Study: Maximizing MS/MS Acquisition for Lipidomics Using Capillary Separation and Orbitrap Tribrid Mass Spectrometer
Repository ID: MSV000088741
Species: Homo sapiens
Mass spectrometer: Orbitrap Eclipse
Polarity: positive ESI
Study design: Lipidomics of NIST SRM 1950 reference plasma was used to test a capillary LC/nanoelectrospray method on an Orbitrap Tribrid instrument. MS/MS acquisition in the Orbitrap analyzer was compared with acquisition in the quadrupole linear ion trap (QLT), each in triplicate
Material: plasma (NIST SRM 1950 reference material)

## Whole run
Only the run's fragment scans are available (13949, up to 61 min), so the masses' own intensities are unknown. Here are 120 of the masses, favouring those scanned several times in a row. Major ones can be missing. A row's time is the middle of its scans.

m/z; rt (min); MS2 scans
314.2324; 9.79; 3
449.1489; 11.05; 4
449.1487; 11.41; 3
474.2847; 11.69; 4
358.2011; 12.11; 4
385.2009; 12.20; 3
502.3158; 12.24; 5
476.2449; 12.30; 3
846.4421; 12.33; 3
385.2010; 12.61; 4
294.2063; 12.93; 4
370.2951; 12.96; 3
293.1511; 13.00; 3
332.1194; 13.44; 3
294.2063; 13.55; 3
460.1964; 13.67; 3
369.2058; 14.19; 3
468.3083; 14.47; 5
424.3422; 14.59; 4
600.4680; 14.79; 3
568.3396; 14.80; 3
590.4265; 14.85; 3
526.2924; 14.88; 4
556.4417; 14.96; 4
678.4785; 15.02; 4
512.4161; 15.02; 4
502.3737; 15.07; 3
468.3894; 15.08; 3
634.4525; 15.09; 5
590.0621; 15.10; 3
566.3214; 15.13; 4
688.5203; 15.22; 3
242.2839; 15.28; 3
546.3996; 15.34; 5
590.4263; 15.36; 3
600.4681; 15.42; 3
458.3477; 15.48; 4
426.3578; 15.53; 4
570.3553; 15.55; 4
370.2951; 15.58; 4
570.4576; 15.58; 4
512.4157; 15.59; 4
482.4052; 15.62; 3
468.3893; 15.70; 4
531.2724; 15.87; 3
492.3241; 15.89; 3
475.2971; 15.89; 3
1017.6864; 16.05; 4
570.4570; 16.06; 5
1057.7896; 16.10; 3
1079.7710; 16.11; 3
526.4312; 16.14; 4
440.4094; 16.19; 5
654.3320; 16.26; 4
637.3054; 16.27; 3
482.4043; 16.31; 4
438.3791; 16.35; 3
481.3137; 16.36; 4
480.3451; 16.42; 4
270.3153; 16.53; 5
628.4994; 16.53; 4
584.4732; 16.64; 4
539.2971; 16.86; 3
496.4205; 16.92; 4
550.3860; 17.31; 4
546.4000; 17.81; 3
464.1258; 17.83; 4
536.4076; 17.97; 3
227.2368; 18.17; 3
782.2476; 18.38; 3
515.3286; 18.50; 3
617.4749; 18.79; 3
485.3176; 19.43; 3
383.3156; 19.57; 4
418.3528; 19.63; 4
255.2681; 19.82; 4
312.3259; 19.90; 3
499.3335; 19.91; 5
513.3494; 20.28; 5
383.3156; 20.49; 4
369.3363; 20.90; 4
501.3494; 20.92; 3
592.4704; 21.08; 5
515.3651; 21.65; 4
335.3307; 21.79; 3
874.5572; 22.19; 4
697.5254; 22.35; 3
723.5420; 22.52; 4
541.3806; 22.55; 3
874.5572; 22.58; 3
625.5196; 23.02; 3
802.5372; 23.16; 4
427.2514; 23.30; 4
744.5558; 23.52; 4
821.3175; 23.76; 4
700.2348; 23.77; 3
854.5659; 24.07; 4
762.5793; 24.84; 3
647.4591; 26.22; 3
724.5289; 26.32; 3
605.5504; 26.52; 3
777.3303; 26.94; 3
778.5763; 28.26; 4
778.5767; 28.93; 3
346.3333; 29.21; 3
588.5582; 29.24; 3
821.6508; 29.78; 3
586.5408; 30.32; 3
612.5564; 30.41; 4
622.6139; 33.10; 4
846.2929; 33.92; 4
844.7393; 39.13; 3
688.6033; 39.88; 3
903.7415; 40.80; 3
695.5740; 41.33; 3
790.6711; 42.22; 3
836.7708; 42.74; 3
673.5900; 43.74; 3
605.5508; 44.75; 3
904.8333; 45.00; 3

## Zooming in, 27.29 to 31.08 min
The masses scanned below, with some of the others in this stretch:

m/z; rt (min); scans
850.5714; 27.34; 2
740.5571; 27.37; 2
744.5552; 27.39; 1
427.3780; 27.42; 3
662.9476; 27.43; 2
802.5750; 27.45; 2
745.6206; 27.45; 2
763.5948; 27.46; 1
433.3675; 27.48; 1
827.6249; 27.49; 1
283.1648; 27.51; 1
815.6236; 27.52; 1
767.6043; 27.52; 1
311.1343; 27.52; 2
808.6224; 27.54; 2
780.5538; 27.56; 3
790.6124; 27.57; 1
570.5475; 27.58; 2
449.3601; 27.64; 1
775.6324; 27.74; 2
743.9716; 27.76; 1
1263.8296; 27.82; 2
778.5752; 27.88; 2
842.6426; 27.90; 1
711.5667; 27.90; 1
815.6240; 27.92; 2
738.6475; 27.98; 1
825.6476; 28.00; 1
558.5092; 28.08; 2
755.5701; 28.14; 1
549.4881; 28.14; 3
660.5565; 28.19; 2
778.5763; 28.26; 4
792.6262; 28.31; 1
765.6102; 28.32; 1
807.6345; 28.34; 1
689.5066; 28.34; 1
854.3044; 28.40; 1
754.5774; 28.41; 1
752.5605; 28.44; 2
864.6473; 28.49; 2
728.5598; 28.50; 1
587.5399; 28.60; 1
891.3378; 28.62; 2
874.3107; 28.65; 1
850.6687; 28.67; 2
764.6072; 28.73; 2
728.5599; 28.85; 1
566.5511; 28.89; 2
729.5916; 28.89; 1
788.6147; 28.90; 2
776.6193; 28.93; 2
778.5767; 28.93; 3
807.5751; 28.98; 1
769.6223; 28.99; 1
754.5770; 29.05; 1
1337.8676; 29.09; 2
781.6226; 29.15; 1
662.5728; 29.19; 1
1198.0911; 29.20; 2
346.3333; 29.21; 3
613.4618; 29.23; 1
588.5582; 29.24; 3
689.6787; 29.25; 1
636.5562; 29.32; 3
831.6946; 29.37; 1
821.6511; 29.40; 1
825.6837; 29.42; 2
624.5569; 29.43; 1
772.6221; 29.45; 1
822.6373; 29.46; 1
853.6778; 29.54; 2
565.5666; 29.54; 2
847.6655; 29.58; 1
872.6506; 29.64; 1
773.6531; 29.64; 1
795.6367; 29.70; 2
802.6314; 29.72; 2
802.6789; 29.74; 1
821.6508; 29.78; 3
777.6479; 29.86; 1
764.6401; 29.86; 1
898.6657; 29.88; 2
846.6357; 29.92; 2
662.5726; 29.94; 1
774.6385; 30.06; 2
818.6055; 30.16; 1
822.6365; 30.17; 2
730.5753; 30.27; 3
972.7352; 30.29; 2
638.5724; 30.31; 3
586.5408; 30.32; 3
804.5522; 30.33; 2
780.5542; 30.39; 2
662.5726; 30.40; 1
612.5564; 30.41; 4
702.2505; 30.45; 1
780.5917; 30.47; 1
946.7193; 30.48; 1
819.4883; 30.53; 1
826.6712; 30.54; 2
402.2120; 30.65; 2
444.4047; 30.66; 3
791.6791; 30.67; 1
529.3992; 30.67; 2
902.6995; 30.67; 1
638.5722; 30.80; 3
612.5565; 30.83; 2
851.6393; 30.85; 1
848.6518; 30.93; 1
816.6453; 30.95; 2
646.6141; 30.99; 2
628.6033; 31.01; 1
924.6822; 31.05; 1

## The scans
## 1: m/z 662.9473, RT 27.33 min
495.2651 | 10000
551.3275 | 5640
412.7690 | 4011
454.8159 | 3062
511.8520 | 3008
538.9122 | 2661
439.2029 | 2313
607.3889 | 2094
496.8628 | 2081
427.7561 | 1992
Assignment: Likely inorganic or metal-containing ion. Confidence 0.80.

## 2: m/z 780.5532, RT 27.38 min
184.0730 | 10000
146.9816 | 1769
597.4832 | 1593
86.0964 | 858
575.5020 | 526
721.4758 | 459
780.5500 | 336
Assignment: Tentative composition C42H80NNaO8P+. Confidence 0.62. Class: Glycerophospholipids.
Annotated peaks:
  m/z 780.5500 C42H80NNaO8P+ (precursor)
  m/z 721.4758 C39H71NaO8P+ (C3H9N lost)
  m/z 575.5020 C37H67O4+
  m/z 146.9816 C2H5NaO4P+
  m/z 86.0964 C5H12N+

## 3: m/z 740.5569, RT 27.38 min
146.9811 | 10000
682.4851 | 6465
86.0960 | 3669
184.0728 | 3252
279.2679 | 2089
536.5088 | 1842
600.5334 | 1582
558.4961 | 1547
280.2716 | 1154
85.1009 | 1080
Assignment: C40H80NNaO7P+; most likely C40H80NO7P as [M+Na]+. No structure assigned. Confidence 0.85. Class: Glycerophospholipids.
Annotated peaks:
  m/z 600.5334 C39H70NO3+
  m/z 279.2679 C19H35O+
  m/z 146.9811 C2H5NaO4P+
  m/z 86.0960 C5H12N+
  m/z 85.1009 C6H13+

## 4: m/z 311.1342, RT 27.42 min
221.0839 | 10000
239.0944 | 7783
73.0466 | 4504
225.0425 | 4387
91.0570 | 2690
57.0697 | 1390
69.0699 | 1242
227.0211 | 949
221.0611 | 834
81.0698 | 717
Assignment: Likely siloxane background ion. Confidence 0.95.

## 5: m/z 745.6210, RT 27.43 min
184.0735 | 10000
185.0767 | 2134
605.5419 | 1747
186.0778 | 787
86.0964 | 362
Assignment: Fragments are those of a sphingomyelin. Mass fits SM 37:1;O2, C42H85N2O6P, as [M+H]+. Sum composition; the individual chains are not resolved.
Annotated peaks:
  m/z 184.0735 C5H15NO4P+

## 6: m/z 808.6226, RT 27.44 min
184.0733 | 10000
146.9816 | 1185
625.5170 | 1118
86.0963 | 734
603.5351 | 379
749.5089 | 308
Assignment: Tentative composition C45H88NNaO7P+. This ion alone may not settle the call. Confidence 0.51.
Annotated peaks:
  m/z 146.9816 C2H5NaO4P+
  m/z 86.0963 C5H12N+

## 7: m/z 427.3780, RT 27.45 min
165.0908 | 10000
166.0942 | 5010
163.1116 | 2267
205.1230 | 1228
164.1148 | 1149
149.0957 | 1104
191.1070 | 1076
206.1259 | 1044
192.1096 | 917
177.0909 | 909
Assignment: Tentative composition C26H51O4+. This scan alone may not settle the call. Confidence 0.74.
Annotated peaks:
  m/z 165.0908 C10H13O2+
  m/z 163.1116 C11H15O+
  m/z 149.0957 C10H13O+

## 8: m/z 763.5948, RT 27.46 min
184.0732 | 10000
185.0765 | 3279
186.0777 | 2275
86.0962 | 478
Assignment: Tentative composition C41H84N2O8P+. Confidence 0.68.
Annotated peaks:
  m/z 184.0732 C5H15NO4P+
  m/z 86.0962 C5H12N+

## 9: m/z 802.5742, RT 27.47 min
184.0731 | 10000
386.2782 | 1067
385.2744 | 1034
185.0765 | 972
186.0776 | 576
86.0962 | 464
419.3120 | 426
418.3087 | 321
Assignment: Tentative composition C47H81NO7P+. Confidence 0.80. Class: Glycerophospholipids. This scan alone may not settle the call.
Annotated peaks:
  m/z 385.2744 C28H35N+•
  m/z 184.0731 C5H15NO4P+
  m/z 86.0962 C5H12N+

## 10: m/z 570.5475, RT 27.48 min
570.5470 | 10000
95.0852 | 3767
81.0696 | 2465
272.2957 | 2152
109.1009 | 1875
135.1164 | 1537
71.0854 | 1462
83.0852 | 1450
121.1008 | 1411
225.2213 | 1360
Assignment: By mass alone: 135.1164 C10H15+, 121.1008 C9H13+, 109.1009 C8H13+, 95.0852 C7H11+, 83.0852 C6H11+, 81.0696 C6H9+, 71.0854 C5H11+. Formula: undetermined. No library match.

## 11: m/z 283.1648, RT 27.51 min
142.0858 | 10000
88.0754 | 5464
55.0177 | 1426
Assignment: Tentative composition C14H23N2O4+. Confidence 0.74.
Annotated peaks:
  m/z 142.0858 C7H12NO2+
  m/z 88.0754 C4H10NO+
  m/z 55.0177 C3H3O+

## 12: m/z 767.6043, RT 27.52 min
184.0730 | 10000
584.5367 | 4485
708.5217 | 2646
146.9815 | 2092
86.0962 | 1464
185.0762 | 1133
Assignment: Comes out with scan 5, and the two masses fit one molecule, C42H85N2O6P, as [M+H]+ there and [M+Na]+ here. That would make the ion C42H85N2NaO6P+.
Annotated peaks:
  m/z 146.9815 C2H5NaO4P+
  m/z 86.0962 C5H12N+

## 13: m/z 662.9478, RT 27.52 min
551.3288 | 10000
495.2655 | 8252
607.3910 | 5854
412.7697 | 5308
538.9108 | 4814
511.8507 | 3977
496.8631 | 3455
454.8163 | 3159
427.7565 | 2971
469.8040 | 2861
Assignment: Likely inorganic or metal-containing ion. Confidence 0.80.

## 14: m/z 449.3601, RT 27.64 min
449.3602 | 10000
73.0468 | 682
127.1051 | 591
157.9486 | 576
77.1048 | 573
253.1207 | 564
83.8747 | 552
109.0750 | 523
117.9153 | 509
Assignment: Composition C26H50NaO4+; not identified further. This ion alone may not settle the call.

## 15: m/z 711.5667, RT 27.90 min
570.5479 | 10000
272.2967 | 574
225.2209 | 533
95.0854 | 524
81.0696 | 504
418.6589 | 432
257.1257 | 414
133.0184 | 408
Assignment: By mass alone: 95.0854 C7H11+, 81.0696 C6H9+. Formula candidates: C44H75N2O5+, score 0.15. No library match.

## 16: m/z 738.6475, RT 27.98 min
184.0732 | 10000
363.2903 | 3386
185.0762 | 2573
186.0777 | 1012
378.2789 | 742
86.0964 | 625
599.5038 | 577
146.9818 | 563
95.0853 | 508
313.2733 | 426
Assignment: By mass alone: 95.0853 C7H11+, 86.0964 C5H12N+. Formula: undetermined. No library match.

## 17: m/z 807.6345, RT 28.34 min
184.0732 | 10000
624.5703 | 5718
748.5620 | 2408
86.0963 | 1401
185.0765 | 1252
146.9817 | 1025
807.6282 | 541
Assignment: Composition C45H89N2NaO6P+; not identified further. Confidence 0.97. Class: Sphingolipids.
Annotated peaks:
  m/z 807.6282 C45H89N2NaO6P+ (precursor)
  m/z 748.5620 C42H80NNaO6P+ (C3H9N lost)
  m/z 624.5703 C42H74NO2+
  m/z 146.9817 C2H5NaO4P+
  m/z 86.0963 C5H12N+

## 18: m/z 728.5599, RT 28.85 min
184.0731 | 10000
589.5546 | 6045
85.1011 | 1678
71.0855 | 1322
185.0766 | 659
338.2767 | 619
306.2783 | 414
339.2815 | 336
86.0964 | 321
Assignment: Tentative composition C41H79NO7P+. Confidence 0.86. Class: Glycerophospholipids.
Annotated peaks:
  m/z 589.5546 C39H73O3+
  m/z 306.2783 C20H36NO+
  m/z 184.0731 C5H15NO4P+
  m/z 85.1011 C6H13+
  m/z 71.0855 C5H11+

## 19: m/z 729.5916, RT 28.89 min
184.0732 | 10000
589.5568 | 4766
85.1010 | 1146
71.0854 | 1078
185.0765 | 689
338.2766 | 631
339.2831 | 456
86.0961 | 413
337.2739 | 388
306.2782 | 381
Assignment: SM 36:2;O2, C41H81N2O6P, [M+H]+; sphingomyelin by its class-specific fragments. Only the total of carbons and double bonds is known.
Annotated peaks:
  m/z 184.0732 C5H15NO4P+
  m/z 86.0961 C5H12N+
  m/z 85.1010 C6H13+
  m/z 71.0854 C5H11+

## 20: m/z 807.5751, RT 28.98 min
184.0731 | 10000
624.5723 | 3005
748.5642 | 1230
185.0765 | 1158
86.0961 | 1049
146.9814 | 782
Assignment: A weak lead: PC 38:6, C46H80NO8P, [M+H]+. What was isolated is the M+1 isotope of that ion. Confidence 0.56.

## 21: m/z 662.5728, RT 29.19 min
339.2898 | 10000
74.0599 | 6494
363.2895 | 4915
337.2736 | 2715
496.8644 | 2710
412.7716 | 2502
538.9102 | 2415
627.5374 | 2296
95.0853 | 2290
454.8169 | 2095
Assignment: Composition C41H76NO5+; not identified further.

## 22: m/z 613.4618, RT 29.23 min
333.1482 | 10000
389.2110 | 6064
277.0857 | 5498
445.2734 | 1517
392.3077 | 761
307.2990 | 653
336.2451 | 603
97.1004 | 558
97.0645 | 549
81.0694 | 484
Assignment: Formula candidates: C42H61O3+, score 0.71. Top candidate: [M+H]+ of C42H60O3. If C42H61O3+: assigned product ions: 445.2734 C30H37O3+, 389.2110 C26H29O3+, 333.1482 C22H21O3+, 307.2990 C21H39O+, 277.0857 C18H13O3+, 97.1004 C7H13+, 97.0645 C6H9O+, 81.0694 C6H9+. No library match.

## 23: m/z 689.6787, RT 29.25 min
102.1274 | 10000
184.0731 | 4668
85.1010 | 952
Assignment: By mass alone: 102.1274 C6H16N+, 85.1010 C6H13+. Formula: undetermined. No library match.

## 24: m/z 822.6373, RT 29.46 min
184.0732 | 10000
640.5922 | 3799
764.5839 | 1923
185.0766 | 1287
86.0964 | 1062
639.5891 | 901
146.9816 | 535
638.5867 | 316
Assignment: Likely the lipid PC O-40:5 (C48H88NO7P, [M+H]+). Confidence 0.71.
Annotated peaks:
  m/z 184.0732 C5H15NO4P+
  m/z 86.0964 C5H12N+

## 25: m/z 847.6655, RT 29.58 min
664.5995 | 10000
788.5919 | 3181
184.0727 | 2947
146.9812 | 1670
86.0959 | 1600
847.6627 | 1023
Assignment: C48H93N2NaO6P+; most likely C48H93N2O6P as [M+Na]+. No structure assigned. Confidence 0.92. Class: Sphingolipids.
Annotated peaks:
  m/z 847.6627 C48H93N2NaO6P+ (precursor)
  m/z 788.5919 C45H84NNaO6P+ (C3H9N lost)
  m/z 146.9812 C2H5NaO4P+
  m/z 86.0959 C5H12N+

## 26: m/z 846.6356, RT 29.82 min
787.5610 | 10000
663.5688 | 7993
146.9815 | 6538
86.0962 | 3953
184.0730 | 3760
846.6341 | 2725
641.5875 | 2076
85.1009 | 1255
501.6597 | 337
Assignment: Precursor loses C3H9N to 787.5610. By mass alone: 86.0962 C5H12N+, 85.1009 C6H13+. Formula: undetermined. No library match.

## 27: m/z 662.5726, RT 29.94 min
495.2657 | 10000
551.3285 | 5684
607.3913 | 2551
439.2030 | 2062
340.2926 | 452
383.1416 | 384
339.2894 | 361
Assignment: Composition C41H76NO5+; not identified further. Some main peaks are unassigned, so the spectrum may be mixed.

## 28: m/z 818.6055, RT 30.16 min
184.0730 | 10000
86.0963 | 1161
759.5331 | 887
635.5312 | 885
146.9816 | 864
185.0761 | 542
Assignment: C48H85NO7P+; most likely C48H84NO7P as [M+H]+. No structure assigned. Confidence 0.86. Class: Glycerophospholipids.
Annotated peaks:
  m/z 184.0730 C5H15NO4P+
  m/z 86.0963 C5H12N+

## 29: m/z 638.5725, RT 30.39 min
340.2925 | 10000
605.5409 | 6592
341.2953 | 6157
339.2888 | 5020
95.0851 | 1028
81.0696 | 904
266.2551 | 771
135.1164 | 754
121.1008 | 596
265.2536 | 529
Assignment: Composition C39H76NO5+; not identified further.

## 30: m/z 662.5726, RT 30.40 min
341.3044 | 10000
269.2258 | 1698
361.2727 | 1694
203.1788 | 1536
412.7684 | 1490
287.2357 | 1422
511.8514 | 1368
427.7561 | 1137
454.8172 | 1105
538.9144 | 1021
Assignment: Tentative composition C41H76NO5+.
Annotated peaks:
  m/z 361.2727 C23H37O3+
  m/z 341.3044 C21H41O3+
  m/z 287.2357 C20H31O+
  m/z 269.2258 C20H29+
  m/z 203.1788 C15H23+

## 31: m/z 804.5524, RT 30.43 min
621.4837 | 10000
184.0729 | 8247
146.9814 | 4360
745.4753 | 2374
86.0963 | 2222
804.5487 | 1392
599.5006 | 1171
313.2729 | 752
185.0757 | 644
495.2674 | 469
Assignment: Tentative composition C44H80NNaO8P+. Confidence 0.62. Class: Glycerophospholipids.
Annotated peaks:
  m/z 804.5487 C44H80NNaO8P+ (precursor)
  m/z 745.4753 C41H71NaO8P+ (C3H9N lost)
  m/z 313.2729 C19H37O3+
  m/z 146.9814 C2H5NaO4P+
  m/z 86.0963 C5H12N+

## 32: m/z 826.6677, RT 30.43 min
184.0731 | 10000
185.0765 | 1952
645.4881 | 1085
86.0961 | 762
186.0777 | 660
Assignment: C48H93NO7P+; most likely C48H92NO7P as [M+H]+. No structure assigned. Confidence 0.87. Class: Glycerophospholipids.
Annotated peaks:
  m/z 184.0731 C5H15NO4P+
  m/z 86.0961 C5H12N+

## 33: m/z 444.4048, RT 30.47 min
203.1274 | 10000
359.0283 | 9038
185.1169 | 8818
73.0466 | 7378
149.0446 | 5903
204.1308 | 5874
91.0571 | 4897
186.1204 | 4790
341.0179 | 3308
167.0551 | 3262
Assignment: C26H54NO4+; most likely C26H50O4 as [M+NH4]+. No structure assigned. Some main peaks are unassigned, so the spectrum may be mixed.

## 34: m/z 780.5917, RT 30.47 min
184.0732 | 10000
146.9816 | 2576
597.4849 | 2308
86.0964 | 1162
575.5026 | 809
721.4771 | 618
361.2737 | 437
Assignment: Tentative composition C45H83NO7P+.
Annotated peaks:
  m/z 575.5026 C37H67O4+
  m/z 361.2737 C23H37O3+
  m/z 184.0732 C5H15NO4P+
  m/z 86.0964 C5H12N+

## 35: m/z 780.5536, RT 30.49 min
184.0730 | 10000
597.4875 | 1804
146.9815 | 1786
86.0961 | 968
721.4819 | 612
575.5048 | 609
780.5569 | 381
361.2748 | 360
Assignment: Tentative composition C42H80NNaO8P+. Confidence 0.62. Class: Glycerophospholipids.
Annotated peaks:
  m/z 780.5569 C42H80NNaO8P+ (precursor)
  m/z 597.4875 C39H65O4+
  m/z 146.9815 C2H5NaO4P+
  m/z 86.0961 C5H12N+

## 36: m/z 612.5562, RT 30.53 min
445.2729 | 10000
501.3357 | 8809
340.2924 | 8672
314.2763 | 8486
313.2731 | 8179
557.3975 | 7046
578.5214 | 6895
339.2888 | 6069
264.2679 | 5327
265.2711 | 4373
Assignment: Composition C37H74NO5+; not identified further. Some main peaks are unassigned, so the spectrum may be mixed.

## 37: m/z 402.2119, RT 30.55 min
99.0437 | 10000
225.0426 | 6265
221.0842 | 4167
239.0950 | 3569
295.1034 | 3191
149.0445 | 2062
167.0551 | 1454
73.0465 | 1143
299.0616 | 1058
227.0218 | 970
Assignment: Likely siloxane background ion. Confidence 0.95.

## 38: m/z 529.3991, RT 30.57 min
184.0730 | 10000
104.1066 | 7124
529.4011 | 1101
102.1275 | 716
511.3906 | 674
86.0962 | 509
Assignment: Formula candidates: C32H53N2O4+, score 0.67. If C32H53N2O4+: assigned ions: 104.1066 C5H14NO+, 102.1275 C6H16N+, 86.0962 C5H12N+. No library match.

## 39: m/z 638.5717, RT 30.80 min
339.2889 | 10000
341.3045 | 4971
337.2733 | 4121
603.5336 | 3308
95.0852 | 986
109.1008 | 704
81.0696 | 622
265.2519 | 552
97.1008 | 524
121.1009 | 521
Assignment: Fragments are those of a diacylglycerol. Mass fits DG 36:2, C39H72O5, as [M+NH4]+.
Annotated peaks:
  m/z 603.5336 C39H71O4+ (H2O + NH3 lost)
  m/z 341.3045 C21H41O3+
  m/z 339.2889 C21H39O3+
  m/z 337.2733 C21H37O3+
  m/z 265.2519 C18H33O+
  m/z 121.1009 C9H13+
  m/z 109.1008 C8H13+
  m/z 97.1008 C7H13+
  m/z 95.0852 C7H11+
  m/z 81.0696 C6H9+

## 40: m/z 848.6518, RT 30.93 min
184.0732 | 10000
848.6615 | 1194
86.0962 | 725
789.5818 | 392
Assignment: C50H91NO7P+; most likely C50H90NO7P as [M+H]+. No structure assigned. Confidence 0.85.
Annotated peaks:
  m/z 184.0732 C5H15NO4P+
  m/z 86.0962 C5H12N+

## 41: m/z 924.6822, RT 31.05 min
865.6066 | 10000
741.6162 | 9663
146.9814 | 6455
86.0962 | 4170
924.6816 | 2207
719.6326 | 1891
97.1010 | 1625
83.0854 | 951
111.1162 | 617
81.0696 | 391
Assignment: Precursor loses C3H9N to 865.6066. By mass alone: 111.1162 C8H15+, 97.1010 C7H13+, 86.0962 C5H12N+, 83.0854 C6H11+. Formula: undetermined. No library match.

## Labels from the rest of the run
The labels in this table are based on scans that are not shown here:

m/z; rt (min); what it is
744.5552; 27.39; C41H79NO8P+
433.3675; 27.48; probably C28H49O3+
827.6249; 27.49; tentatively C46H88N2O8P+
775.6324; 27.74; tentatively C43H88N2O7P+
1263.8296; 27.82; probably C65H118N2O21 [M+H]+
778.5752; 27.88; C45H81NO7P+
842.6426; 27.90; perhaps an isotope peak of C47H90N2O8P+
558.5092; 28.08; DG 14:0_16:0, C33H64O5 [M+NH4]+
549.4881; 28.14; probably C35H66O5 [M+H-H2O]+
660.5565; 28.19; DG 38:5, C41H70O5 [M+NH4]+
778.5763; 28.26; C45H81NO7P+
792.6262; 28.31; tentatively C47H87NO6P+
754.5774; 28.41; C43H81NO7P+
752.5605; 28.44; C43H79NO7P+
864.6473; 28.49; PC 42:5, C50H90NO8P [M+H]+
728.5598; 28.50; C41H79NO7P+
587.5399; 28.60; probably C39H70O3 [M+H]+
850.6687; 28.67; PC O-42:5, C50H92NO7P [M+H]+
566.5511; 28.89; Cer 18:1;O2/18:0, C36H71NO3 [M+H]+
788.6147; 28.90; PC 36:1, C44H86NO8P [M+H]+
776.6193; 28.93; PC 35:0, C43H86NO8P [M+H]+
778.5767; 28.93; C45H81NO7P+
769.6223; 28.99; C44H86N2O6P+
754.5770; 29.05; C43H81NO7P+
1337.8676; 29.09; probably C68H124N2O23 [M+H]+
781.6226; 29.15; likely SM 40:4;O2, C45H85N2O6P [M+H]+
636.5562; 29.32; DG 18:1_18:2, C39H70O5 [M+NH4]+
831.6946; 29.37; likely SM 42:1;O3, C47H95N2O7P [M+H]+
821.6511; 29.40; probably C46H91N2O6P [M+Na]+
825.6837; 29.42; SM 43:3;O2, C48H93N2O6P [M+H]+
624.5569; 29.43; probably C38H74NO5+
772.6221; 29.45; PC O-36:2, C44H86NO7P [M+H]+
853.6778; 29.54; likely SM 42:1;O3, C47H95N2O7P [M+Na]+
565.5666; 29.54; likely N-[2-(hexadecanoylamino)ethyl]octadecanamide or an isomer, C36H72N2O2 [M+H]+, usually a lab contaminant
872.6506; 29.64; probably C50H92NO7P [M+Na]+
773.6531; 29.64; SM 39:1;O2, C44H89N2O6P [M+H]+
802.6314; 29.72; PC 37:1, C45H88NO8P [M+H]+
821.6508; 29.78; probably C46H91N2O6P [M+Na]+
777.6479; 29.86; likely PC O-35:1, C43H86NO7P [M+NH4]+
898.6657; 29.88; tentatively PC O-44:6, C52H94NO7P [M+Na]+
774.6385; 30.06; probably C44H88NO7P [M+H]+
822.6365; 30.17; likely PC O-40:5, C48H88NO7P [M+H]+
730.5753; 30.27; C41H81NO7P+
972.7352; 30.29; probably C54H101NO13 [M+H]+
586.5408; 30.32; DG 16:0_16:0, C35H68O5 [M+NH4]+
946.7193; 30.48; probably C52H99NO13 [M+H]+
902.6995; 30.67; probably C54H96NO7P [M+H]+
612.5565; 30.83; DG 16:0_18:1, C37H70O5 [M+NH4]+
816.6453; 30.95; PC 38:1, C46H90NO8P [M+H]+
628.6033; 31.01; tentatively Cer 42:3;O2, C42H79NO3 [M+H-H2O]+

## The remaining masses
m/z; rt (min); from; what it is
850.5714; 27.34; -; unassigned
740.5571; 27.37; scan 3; probably C40H80NO7P [M+Na]+
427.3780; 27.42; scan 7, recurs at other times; tentatively C26H51O4+ (perhaps background, or a peak's tail)
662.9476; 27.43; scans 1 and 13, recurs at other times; probably an inorganic or metal-containing ion (perhaps background, or a peak's tail)
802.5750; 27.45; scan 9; tentatively C47H81NO7P+
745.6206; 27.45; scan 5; SM 37:1;O2, C42H85N2O6P [M+H]+
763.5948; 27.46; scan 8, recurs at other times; tentatively C41H84N2O8P+ (perhaps background, or a peak's tail)
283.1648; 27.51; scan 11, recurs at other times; tentatively C14H23N2O4+ (perhaps background, or a peak's tail)
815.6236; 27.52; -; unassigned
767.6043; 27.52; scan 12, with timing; probably [M+Na]+ of the molecule that gives 745.6206 (SM 37:1;O2)
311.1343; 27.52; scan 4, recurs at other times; probably a siloxane background ion (perhaps background, or a peak's tail)
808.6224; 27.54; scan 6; tentatively C45H88NNaO7P+
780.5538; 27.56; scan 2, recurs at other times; tentatively C42H80NNaO8P+ (perhaps background, or a peak's tail)
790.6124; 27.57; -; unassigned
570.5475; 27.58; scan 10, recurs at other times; unassigned (perhaps background, or a peak's tail)
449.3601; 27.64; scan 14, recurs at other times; probably C26H50NaO4+ (perhaps background, or a peak's tail)
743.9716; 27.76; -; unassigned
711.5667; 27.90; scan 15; unassigned
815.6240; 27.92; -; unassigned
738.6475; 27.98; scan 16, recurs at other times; unassigned (perhaps background, or a peak's tail)
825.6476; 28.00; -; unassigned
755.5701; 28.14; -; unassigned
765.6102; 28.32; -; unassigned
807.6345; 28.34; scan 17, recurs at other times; C45H89N2NaO6P+ (perhaps background, or a peak's tail)
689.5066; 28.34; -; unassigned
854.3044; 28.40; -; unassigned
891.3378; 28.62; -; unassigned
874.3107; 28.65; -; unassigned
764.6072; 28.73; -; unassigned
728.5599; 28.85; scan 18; tentatively C41H79NO7P+
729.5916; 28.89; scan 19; SM 36:2;O2, C41H81N2O6P [M+H]+
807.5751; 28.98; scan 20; perhaps an isotope peak of C46H81NO8P+
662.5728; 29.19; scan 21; probably C41H76NO5+
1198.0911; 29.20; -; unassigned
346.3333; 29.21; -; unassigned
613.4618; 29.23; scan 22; unassigned
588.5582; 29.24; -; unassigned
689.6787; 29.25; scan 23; unassigned
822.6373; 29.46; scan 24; likely PC O-40:5, C48H88NO7P [M+H]+
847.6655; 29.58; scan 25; probably C48H93N2O6P [M+Na]+
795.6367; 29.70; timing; probably [M+Na]+ of the molecule that gives 773.6531 (SM 39:1;O2)
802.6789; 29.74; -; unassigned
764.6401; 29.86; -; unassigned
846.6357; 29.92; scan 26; unassigned
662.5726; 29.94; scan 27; probably C41H76NO5+ (the spectrum may be mixed)
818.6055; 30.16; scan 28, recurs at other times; probably C48H84NO7P [M+H]+ (perhaps background, or a peak's tail)
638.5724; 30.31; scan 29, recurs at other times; probably C39H76NO5+ (perhaps background, or a peak's tail)
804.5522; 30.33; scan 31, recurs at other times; tentatively C44H80NNaO8P+ (perhaps background, or a peak's tail)
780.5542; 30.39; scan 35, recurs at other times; tentatively C42H80NNaO8P+ (perhaps background, or a peak's tail)
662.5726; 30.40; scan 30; tentatively C41H76NO5+
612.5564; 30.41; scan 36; probably C37H74NO5+ (the spectrum may be mixed)
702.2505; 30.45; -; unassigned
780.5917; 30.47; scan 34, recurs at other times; tentatively C45H83NO7P+ (perhaps background, or a peak's tail)
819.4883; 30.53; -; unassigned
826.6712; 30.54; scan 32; probably C48H92NO7P [M+H]+
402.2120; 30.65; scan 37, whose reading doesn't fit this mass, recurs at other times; unassigned (perhaps background, or a peak's tail)
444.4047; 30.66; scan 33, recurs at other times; probably C26H50O4 [M+NH4]+ (the spectrum may be mixed) (perhaps background, or a peak's tail)
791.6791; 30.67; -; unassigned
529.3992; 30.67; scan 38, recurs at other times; unassigned (perhaps background, or a peak's tail)
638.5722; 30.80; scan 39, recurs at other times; DG 36:2, C39H72O5 [M+NH4]+ (perhaps background, or a peak's tail)
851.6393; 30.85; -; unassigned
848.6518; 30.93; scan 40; probably C50H90NO7P [M+H]+
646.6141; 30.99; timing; probably [M+H]+ of the molecule that gives 628.6033 (tentatively Cer 42:3;O2)
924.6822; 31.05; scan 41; unassigned

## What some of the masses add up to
- At 27.45 min, 2 masses probably come from one molecule, SM 37:1;O2 (C42H85N2O6P): 745.6206 [M+H]+ and 767.6043 [M+Na]+.
- At 29.64 min, 2 masses probably come from one molecule, SM 39:1;O2 (C44H89N2O6P): 773.6531 [M+H]+ and 795.6367 [M+Na]+.
- At 31.01 min, 2 masses probably come from one molecule, tentatively Cer 42:3;O2 (C42H79NO3): 628.6033 [M+H-H2O]+ and 646.6141 [M+H]+.